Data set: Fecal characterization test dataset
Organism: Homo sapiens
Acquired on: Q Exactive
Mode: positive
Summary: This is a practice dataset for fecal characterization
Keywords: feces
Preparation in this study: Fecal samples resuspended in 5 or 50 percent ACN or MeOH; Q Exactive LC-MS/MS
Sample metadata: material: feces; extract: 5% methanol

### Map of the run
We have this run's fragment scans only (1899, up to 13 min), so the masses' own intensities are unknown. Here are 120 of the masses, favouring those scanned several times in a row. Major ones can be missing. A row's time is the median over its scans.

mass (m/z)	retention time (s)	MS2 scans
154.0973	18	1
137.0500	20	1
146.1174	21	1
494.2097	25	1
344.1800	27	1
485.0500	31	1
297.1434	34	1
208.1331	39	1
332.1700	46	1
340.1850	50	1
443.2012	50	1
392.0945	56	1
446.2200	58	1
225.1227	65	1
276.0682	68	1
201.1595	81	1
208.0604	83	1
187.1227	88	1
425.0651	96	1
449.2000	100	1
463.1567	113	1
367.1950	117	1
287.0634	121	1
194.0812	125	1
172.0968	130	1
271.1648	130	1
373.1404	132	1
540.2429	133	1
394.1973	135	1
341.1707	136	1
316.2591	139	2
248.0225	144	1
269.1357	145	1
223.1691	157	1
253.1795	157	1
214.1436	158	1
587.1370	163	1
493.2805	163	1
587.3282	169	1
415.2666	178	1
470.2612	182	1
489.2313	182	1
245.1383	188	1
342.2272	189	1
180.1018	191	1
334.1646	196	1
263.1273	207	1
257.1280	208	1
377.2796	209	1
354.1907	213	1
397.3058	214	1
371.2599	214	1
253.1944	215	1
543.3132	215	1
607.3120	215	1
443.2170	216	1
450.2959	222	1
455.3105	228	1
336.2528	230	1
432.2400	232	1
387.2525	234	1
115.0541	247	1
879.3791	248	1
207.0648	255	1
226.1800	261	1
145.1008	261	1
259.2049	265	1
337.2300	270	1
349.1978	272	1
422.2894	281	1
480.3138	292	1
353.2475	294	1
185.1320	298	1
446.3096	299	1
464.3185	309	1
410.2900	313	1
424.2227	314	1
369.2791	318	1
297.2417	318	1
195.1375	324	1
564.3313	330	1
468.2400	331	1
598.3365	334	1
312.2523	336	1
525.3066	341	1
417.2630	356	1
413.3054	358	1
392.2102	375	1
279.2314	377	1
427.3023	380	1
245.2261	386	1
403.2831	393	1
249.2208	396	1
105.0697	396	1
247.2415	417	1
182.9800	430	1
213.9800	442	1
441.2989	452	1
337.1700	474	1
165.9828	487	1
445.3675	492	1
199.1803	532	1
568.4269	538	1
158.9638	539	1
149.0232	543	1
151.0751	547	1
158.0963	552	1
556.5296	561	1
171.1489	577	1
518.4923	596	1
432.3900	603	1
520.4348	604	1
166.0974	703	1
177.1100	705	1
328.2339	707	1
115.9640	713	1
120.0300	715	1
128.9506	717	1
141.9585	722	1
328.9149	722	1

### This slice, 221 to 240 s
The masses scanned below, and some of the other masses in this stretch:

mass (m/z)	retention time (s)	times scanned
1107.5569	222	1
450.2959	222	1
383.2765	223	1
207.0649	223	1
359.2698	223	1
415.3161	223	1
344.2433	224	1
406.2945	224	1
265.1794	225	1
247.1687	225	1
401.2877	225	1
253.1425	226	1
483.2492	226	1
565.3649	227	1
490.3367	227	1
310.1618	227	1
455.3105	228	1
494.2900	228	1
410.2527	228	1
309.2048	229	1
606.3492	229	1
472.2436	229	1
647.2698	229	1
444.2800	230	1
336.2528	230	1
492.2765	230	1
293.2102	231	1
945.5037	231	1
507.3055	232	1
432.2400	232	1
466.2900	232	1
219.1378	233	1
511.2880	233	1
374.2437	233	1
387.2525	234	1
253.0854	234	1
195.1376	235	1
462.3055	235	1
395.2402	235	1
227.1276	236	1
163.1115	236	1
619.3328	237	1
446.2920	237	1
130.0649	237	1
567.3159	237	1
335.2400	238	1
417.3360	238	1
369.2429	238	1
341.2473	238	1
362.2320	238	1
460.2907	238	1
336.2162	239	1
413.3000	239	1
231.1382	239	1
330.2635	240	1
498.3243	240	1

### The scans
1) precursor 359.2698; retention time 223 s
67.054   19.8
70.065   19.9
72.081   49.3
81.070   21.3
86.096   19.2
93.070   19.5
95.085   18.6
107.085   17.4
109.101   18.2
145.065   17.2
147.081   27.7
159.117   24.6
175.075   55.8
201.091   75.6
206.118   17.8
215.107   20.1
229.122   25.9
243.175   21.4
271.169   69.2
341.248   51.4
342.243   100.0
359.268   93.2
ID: Losses from the precursor: NH3 to 342.243. Tentative formulas, best first: C22H35N2O2+, score 0.73. The first would be C22H34N2O2 as [M+H]+. Assuming C22H35N2O2+: assigned product ions: 342.243 C22H32NO2+, 271.169 C18H23O2+, 243.175 C17H23O+, 229.122 C15H17O2+, 215.107 C14H15O2+, 206.118 C12H16NO2+, 201.091 C13H13O2+, 175.075 C11H11O2+, 159.117 C12H15+, 147.081 C10H11O+, 145.065 C10H9O+, 109.101 C8H13+, 107.085 C8H11+, 95.085 C7H11+, 93.070 C7H9+, 86.096 C5H12N+, 81.070 C6H9+, 72.081 C4H10N+, 70.065 C4H8N+, 67.054 C5H7+.

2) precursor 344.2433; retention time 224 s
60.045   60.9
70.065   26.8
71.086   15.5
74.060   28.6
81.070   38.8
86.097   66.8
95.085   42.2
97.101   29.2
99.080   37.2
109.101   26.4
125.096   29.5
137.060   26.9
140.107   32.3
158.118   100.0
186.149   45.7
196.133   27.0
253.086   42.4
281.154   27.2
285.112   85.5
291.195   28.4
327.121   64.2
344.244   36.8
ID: Best ion formula, uncertain: C18H34NO5+. This scan alone may not settle the call. Estimated probability 0.78.
Peaks:
m/z 344.244 C18H34NO5+ (precursor)
m/z 291.195 C18H27O3+
m/z 196.133 C11H18NO2+
m/z 186.149 C10H20NO2+
m/z 158.118 C8H16NO2+
m/z 140.107 C8H14NO+
m/z 137.060 C8H9O2+
m/z 125.096 C8H13O+
m/z 109.101 C8H13+
m/z 99.080 C6H11O+
m/z 97.101 C7H13+
m/z 95.085 C7H11+
m/z 86.097 C5H12N+
m/z 81.070 C6H9+
m/z 74.060 C3H8NO+
m/z 71.086 C5H11+
m/z 70.065 C4H8N+
m/z 60.045 C2H6NO+

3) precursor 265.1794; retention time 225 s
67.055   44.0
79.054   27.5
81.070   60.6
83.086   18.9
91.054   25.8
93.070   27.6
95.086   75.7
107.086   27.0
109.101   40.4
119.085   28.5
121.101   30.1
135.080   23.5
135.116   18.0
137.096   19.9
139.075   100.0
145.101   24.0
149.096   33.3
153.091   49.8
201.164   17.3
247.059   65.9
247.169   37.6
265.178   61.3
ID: Losses from the precursor: H2O to 247.169, CH2O2 + H2O to 201.164. Fragments with one fitting formula: 153.091 C9H13O2+, 149.096 C10H13O+, 145.101 C11H13+, 137.096 C9H13O+, 135.116 C10H15+, 135.080 C9H11O+, 121.101 C9H13+, 119.085 C9H11+, 109.101 C8H13+, 107.086 C8H11+, 95.086 C7H11+, 93.070 C7H9+, 91.054 C7H7+, 83.086 C6H11+, 81.070 C6H9+, 79.054 C6H7+, 67.055 C5H7+. Commonly read as 91.054 (benzyl or tropylium), though other structures fit.

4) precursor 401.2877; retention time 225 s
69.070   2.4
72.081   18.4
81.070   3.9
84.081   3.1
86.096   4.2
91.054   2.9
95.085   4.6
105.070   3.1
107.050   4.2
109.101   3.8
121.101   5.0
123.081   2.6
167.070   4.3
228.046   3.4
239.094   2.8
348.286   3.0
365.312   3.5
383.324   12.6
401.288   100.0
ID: Losses from the precursor: HCl to 365.312. Fragments with one fitting formula: 123.081 C8H11O+, 121.101 C9H13+, 109.101 C8H13+, 107.050 C7H7O+, 105.070 C8H9+, 95.085 C7H11+, 91.054 C7H7+, 86.096 C5H12N+, 84.081 C5H10N+, 81.070 C6H9+, 72.081 C4H10N+, 69.070 C5H9+. Commonly read as 91.054 (benzyl or tropylium), 86.096 (leucine or isoleucine immonium), 84.081 (lysine or pipecolate immonium), though other structures fit.

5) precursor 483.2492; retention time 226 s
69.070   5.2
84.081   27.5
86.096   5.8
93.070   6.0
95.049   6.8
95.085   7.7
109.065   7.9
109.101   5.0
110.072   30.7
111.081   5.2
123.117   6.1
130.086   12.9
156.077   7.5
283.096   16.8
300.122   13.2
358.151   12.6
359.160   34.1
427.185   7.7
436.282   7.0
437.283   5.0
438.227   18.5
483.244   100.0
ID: Fragments with one fitting formula: 156.077 C6H10N3O2+, 130.086 C6H12NO2+, 123.117 C9H15+, 111.081 C7H11O+, 110.072 C5H8N3+, 109.101 C8H13+, 109.065 C7H9O+, 95.085 C7H11+, 95.049 C6H7O+, 93.070 C7H9+, 86.096 C5H12N+, 84.081 C5H10N+, 69.070 C5H9+. Commonly read as 110.072 (histidine immonium), 86.096 (leucine or isoleucine immonium), 84.081 (lysine or pipecolate immonium), though other structures fit.

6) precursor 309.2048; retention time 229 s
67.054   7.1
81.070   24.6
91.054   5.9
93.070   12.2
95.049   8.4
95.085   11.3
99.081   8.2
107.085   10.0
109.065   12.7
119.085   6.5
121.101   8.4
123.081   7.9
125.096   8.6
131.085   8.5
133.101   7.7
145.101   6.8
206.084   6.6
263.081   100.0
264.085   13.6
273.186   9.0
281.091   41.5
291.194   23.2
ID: Ion formula C18H29O4+; adduct and structure open.

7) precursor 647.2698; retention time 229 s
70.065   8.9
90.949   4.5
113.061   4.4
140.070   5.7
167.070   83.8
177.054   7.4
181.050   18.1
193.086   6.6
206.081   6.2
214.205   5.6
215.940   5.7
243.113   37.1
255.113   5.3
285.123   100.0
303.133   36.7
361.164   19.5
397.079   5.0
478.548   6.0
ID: Fragments with one fitting formula: 167.070 C9H11O3+, 140.070 C7H10NO2+, 70.065 C4H8N+. Tentative formulas, best first: C34H39N4O9+, score 0.10.

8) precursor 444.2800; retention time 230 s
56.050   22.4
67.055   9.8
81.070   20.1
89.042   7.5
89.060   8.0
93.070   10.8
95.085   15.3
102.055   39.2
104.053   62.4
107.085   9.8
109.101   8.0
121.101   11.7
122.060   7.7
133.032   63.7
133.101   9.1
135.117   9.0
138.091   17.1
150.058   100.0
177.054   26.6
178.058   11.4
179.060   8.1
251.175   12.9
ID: Fragments with one fitting formula: 138.091 C8H12NO+, 135.117 C10H15+, 133.101 C10H13+, 122.060 C7H8NO+, 121.101 C9H13+, 109.101 C8H13+, 107.085 C8H11+, 102.055 C4H8NO2+, 95.085 C7H11+, 93.070 C7H9+, 89.060 C4H9O2+, 81.070 C6H9+, 67.055 C5H7+, 56.050 C3H6N+.

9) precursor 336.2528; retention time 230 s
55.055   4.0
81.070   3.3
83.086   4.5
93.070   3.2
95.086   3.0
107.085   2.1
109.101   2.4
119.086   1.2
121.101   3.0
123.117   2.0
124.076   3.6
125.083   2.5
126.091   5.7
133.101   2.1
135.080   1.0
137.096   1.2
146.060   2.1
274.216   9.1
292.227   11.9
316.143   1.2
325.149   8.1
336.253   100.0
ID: Ion C20H34NO3+, likely [M+H]+ of C20H33NO3; structure open. Estimated probability 0.79.
Peaks:
m/z 336.253 C20H34NO3+ (precursor)
m/z 292.227 C18H30NO2+
m/z 274.216 C18H28NO+
m/z 146.060 C9H8NO+
m/z 137.096 C9H13O+
m/z 135.080 C9H11O+
m/z 133.101 C10H13+
m/z 126.091 C7H12NO+
m/z 124.076 C7H10NO+
m/z 123.117 C9H15+
m/z 121.101 C9H13+
m/z 119.086 C9H11+
m/z 109.101 C8H13+
m/z 107.085 C8H11+
m/z 95.086 C7H11+
m/z 93.070 C7H9+
m/z 83.086 C6H11+
m/z 81.070 C6H9+
m/z 55.055 C4H7+

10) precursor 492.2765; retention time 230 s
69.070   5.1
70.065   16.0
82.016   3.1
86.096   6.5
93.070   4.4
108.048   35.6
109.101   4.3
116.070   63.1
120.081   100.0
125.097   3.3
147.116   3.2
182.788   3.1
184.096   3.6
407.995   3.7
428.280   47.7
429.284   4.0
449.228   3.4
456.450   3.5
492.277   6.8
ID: Tentative formulas, best first: C27H42NO5S+, score 0.80. The first would be C27H41NO5S as [M+H]+. Assuming C27H42NO5S+: assigned product ions: 428.280 C26H38NO4+, 120.081 C8H10N+, 116.070 C5H10NO2+, 109.101 C8H13+, 108.048 C3H10NOS+, 93.070 C7H9+, 86.096 C5H12N+, 70.065 C4H8N+, 69.070 C5H9+.

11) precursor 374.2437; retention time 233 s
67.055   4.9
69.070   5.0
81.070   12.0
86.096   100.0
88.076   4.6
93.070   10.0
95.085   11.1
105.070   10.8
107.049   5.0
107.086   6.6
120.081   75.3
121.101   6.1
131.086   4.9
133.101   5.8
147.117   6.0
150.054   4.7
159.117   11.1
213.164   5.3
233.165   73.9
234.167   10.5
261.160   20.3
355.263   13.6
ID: Best ion formula, uncertain: C21H32N3O3+. Estimated probability 0.50.
Peaks:
m/z 261.160 C15H21N2O2+
m/z 233.165 C14H21N2O+
m/z 213.164 C16H21+
m/z 159.117 C12H15+
m/z 150.054 C8H8NO2+
m/z 147.117 C11H15+
m/z 133.101 C10H13+
m/z 131.086 C10H11+
m/z 121.101 C9H13+
m/z 120.081 C8H10N+
m/z 107.086 C8H11+
m/z 107.049 C7H7O+
m/z 105.070 C8H9+
m/z 95.085 C7H11+
m/z 93.070 C7H9+
m/z 88.076 C4H10NO+
m/z 86.096 C5H12N+
m/z 81.070 C6H9+
m/z 69.070 C5H9+
m/z 67.055 C5H7+

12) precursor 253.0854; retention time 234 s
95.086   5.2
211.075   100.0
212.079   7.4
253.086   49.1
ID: Ion C16H13O3+, likely [M+H]+ of C16H12O3; structure open. Estimated probability 0.80.
Peaks:
m/z 253.086 C16H13O3+ (precursor)
m/z 211.075 C14H11O2+

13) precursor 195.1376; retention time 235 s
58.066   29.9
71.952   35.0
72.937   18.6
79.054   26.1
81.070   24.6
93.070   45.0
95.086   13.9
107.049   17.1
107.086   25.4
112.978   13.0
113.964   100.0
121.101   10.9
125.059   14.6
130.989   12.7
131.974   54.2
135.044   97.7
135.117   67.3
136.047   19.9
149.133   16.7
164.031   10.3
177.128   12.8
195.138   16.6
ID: Ion formula C12H19O2+; adduct and structure open. May be an in-source fragment.

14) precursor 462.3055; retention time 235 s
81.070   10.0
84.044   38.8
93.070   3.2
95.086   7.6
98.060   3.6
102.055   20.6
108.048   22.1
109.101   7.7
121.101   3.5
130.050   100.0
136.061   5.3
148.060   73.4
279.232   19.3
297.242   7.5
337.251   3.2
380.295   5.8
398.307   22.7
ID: Ion C23H44NO8+, likely [M+H]+ of C23H43NO8; structure open. Estimated probability 0.79.
Chance of each structure for C23H43NO8 [M+H]+:
O=C(O)CCC(NC(=O)CCCCCCCC(O)C(O)CCCCCCCCO)C(=O)O (in silico), p=15%
not listed, p=85%
Peaks:
m/z 297.242 C18H33O3+
m/z 279.232 C18H31O2+
m/z 148.060 C5H10NO4+
m/z 136.061 C4H10NO4+
m/z 130.050 C5H8NO3+
m/z 109.101 C8H13+
m/z 102.055 C4H8NO2+
m/z 95.086 C7H11+
m/z 84.044 C4H6NO+
m/z 81.070 C6H9+

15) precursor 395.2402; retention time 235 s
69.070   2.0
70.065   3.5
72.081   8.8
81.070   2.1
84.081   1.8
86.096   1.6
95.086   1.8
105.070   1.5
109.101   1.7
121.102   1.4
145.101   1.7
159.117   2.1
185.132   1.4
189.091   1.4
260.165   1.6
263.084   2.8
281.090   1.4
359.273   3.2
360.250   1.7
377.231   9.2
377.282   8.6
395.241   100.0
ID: Losses from the precursor: H2O to 377.231. Fragments with one fitting formula: 159.117 C12H15+, 145.101 C11H13+, 109.101 C8H13+, 105.070 C8H9+, 95.086 C7H11+, 86.096 C5H12N+, 84.081 C5H10N+, 81.070 C6H9+, 72.081 C4H10N+, 70.065 C4H8N+, 69.070 C5H9+. Commonly read as 86.096 (leucine or isoleucine immonium), 84.081 (lysine or pipecolate immonium), 70.065 (proline immonium), though other structures fit.

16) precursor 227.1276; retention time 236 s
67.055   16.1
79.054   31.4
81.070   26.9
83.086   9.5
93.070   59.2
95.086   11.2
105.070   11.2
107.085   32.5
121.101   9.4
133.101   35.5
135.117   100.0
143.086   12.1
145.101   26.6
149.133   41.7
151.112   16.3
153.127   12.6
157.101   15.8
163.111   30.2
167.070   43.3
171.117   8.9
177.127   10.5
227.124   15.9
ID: Ion C12H19O4+, likely [M+H]+ of C12H18O4; structure open. This scan alone may not settle the call. Estimated probability 0.77.
Chance of each structure for C12H18O4 [M+H]+:
[(2E,6E)-8-acetyloxyocta-2,6-dienyl] acetate, CC(=O)OCC=CCCC=CCOC(C)=O, p=7%
2-[(2E)-3,7-dimethylocta-2,6-dienoxy]-2-oxoacetic acid, CC(C)=CCCC(C)=CCOC(=O)C(=O)O, p=3%
not listed, p=90%
Peaks:
m/z 167.070 C9H11O3+
m/z 163.111 C11H15O+
m/z 153.127 C10H17O+
m/z 151.112 C10H15O+
m/z 149.133 C11H17+
m/z 145.101 C11H13+
m/z 143.086 C11H11+
m/z 135.117 C10H15+
m/z 133.101 C10H13+
m/z 121.101 C9H13+
m/z 107.085 C8H11+
m/z 105.070 C8H9+
m/z 95.086 C7H11+
m/z 93.070 C7H9+
m/z 83.086 C6H11+
m/z 81.070 C6H9+
m/z 79.054 C6H7+
m/z 67.055 C5H7+

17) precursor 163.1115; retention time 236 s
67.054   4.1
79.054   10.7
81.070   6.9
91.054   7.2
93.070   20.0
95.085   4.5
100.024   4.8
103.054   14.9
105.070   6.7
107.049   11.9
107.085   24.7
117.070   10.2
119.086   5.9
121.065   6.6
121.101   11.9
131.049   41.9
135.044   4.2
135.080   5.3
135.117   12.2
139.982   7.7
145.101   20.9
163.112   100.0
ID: Ion formula C11H15O+; adduct and structure open. Estimated probability 1.00.
Peaks:
m/z 163.112 C11H15O+ (precursor)
m/z 145.101 C11H13+
m/z 135.117 C10H15+
m/z 135.080 C9H11O+
m/z 121.101 C9H13+
m/z 121.065 C8H9O+
m/z 119.086 C9H11+
m/z 117.070 C9H9+
m/z 107.085 C8H11+
m/z 107.049 C7H7O+
m/z 105.070 C8H9+
m/z 103.054 C8H7+
m/z 95.085 C7H11+
m/z 93.070 C7H9+
m/z 91.054 C7H7+
m/z 81.070 C6H9+
m/z 79.054 C6H7+
m/z 67.054 C5H7+

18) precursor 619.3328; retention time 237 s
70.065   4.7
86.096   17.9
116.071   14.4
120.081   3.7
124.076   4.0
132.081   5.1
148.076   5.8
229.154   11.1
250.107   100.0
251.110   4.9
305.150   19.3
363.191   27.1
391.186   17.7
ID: Fragments with one fitting formula: 132.081 C9H10N+, 116.071 C5H10NO2+, 86.096 C5H12N+. Commonly read as 86.096 (leucine or isoleucine immonium), though other structures fit. Tentative formulas, best first: C31H47N4O9+, score 0.08.

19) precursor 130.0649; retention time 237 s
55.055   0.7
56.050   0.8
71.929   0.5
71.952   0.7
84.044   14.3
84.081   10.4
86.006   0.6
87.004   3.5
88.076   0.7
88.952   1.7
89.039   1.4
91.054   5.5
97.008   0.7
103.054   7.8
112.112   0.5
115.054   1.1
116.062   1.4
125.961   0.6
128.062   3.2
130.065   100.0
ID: Best ion formula, uncertain: C9H8N+.

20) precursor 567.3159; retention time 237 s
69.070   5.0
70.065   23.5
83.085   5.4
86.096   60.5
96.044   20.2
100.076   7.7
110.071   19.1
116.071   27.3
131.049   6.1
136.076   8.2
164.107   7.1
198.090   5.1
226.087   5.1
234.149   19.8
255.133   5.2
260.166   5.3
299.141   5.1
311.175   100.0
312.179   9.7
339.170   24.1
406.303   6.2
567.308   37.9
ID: Fragments with one fitting formula: 164.107 C10H14NO+, 136.076 C8H10NO+, 116.071 C5H10NO2+, 110.071 C5H8N3+, 100.076 C5H10NO+, 96.044 C5H6NO+, 86.096 C5H12N+, 83.085 C6H11+, 70.065 C4H8N+, 69.070 C5H9+. Commonly read as 110.071 (histidine immonium), 86.096 (leucine or isoleucine immonium), 70.065 (proline immonium), though other structures fit.

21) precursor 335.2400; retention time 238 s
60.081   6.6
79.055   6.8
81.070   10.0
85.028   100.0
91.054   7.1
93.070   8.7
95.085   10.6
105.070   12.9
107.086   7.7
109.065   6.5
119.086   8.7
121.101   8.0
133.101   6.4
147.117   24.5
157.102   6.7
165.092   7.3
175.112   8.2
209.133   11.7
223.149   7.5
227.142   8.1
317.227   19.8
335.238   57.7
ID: Fragments with one fitting formula: 147.117 C11H15+, 133.101 C10H13+, 121.101 C9H13+, 119.086 C9H11+, 109.065 C7H9O+, 107.086 C8H11+, 105.070 C8H9+, 95.085 C7H11+, 93.070 C7H9+, 91.054 C7H7+, 85.028 C4H5O2+, 81.070 C6H9+, 79.055 C6H7+, 60.081 C3H10N+. Commonly read as 85.028 (the acylcarnitine marker), though other structures fit.

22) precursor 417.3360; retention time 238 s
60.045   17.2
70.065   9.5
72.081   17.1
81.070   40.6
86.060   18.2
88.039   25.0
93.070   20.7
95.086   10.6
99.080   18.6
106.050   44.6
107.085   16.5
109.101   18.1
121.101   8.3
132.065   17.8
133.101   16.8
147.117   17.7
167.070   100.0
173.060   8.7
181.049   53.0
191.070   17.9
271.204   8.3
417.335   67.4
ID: Best ion formula, uncertain: C27H45O3+. Estimated probability 0.53.
Peaks:
m/z 417.335 C27H45O3+ (precursor)
m/z 191.070 C11H11O3+
m/z 173.060 C11H9O2+
m/z 167.070 C9H11O3+
m/z 147.117 C11H15+
m/z 133.101 C10H13+
m/z 121.101 C9H13+
m/z 109.101 C8H13+
m/z 107.085 C8H11+
m/z 99.080 C6H11O+
m/z 95.086 C7H11+
m/z 93.070 C7H9+
m/z 81.070 C6H9+

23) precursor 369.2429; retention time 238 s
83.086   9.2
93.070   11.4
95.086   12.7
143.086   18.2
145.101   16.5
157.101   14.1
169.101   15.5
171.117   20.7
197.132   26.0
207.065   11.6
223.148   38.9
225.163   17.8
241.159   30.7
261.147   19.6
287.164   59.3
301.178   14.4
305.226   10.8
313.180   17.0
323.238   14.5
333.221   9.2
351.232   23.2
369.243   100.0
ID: Ion C24H33O3+, likely [M+H-2H2O]+ of C24H36O5; structure open. Estimated probability 0.72. Likely class: Steroids and steroid derivatives.
Chance of each structure for C24H36O5 [M+H-2H2O]+:
CC(CC(O)C(=O)O)C1CC=C2C3=C(CC(O)C21C)C1(C)CCC(O)CC1CC3 (in silico), p=12%
CC(CCC(=O)O)C1CC(=O)C2=C3CCC4CC(O)CCC4(C)C3CC(O)C21C, p=8%
not listed, p=80%
Peaks:
m/z 369.243 C24H33O3+ (precursor)
m/z 351.232 C24H31O2+
m/z 333.221 C24H29O+
m/z 323.238 C23H31O+
m/z 313.180 C20H25O3+
m/z 305.226 C23H29+
m/z 287.164 C18H23O3+
m/z 241.159 C17H21O+
m/z 225.163 C17H21+
m/z 223.148 C17H19+
m/z 197.132 C15H17+
m/z 171.117 C13H15+
m/z 169.101 C13H13+
m/z 157.101 C12H13+
m/z 145.101 C11H13+
m/z 143.086 C11H11+
m/z 95.086 C7H11+
m/z 93.070 C7H9+
m/z 83.086 C6H11+

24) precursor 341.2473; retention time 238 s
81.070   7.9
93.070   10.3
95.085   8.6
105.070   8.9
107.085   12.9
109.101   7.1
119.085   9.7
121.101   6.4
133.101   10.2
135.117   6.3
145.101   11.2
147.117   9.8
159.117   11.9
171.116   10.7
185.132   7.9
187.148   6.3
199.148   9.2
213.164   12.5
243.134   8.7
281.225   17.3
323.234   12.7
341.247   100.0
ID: Ion formula C23H33O2+; adduct and structure open. Estimated probability 1.00. Likely class: Steroids and steroid derivatives.
Peaks:
m/z 341.247 C23H33O2+ (precursor)
m/z 213.164 C16H21+
m/z 199.148 C15H19+
m/z 187.148 C14H19+
m/z 185.132 C14H17+
m/z 171.116 C13H15+
m/z 159.117 C12H15+
m/z 147.117 C11H15+
m/z 145.101 C11H13+
m/z 135.117 C10H15+
m/z 133.101 C10H13+
m/z 121.101 C9H13+
m/z 119.085 C9H11+
m/z 109.101 C8H13+
m/z 107.085 C8H11+
m/z 105.070 C8H9+
m/z 95.085 C7H11+
m/z 93.070 C7H9+
m/z 81.070 C6H9+

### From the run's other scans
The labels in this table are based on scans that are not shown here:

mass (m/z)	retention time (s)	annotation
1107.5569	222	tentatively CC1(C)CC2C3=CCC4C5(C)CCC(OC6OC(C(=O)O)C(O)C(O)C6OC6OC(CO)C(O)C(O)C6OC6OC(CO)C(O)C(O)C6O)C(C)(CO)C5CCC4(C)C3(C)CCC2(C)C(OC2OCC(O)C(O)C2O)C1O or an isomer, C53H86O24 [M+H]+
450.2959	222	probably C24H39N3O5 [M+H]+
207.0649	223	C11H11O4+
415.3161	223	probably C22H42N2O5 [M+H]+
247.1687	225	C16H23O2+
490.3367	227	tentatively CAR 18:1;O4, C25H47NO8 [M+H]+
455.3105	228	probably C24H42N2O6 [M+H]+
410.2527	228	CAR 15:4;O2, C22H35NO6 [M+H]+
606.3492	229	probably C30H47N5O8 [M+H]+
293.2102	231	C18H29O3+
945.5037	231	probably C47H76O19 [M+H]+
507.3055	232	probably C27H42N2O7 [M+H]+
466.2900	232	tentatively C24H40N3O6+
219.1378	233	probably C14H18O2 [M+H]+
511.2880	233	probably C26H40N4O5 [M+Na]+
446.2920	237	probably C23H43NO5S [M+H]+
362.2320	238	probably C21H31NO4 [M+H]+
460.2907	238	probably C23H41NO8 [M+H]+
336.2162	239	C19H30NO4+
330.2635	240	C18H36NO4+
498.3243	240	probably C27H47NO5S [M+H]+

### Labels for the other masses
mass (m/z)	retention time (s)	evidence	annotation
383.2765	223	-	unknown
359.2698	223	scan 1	unknown
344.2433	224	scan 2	tentatively C18H34NO5+
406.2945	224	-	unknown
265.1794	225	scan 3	unknown
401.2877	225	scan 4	unknown
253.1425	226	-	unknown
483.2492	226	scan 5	unknown
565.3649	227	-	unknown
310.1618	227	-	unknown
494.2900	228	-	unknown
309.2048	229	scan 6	probably C18H29O4+
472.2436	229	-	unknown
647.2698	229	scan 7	unknown
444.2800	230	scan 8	unknown
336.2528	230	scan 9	probably C20H33NO3 [M+H]+
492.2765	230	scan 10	unknown
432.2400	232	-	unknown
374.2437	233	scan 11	tentatively C21H32N3O3+
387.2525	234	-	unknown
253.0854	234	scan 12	probably C16H12O3 [M+H]+
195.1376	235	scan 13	probably C12H19O2+
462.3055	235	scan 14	probably C23H43NO8 [M+H]+
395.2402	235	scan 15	unknown
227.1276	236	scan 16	probably C12H18O4 [M+H]+
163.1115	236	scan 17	C11H15O+
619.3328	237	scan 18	unknown
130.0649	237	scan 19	tentatively C9H8N+
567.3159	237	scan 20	unknown
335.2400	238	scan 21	unknown
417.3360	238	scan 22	tentatively C27H45O3+
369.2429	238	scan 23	probably C24H36O5 [M+H-2H2O]+
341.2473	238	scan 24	C23H33O2+
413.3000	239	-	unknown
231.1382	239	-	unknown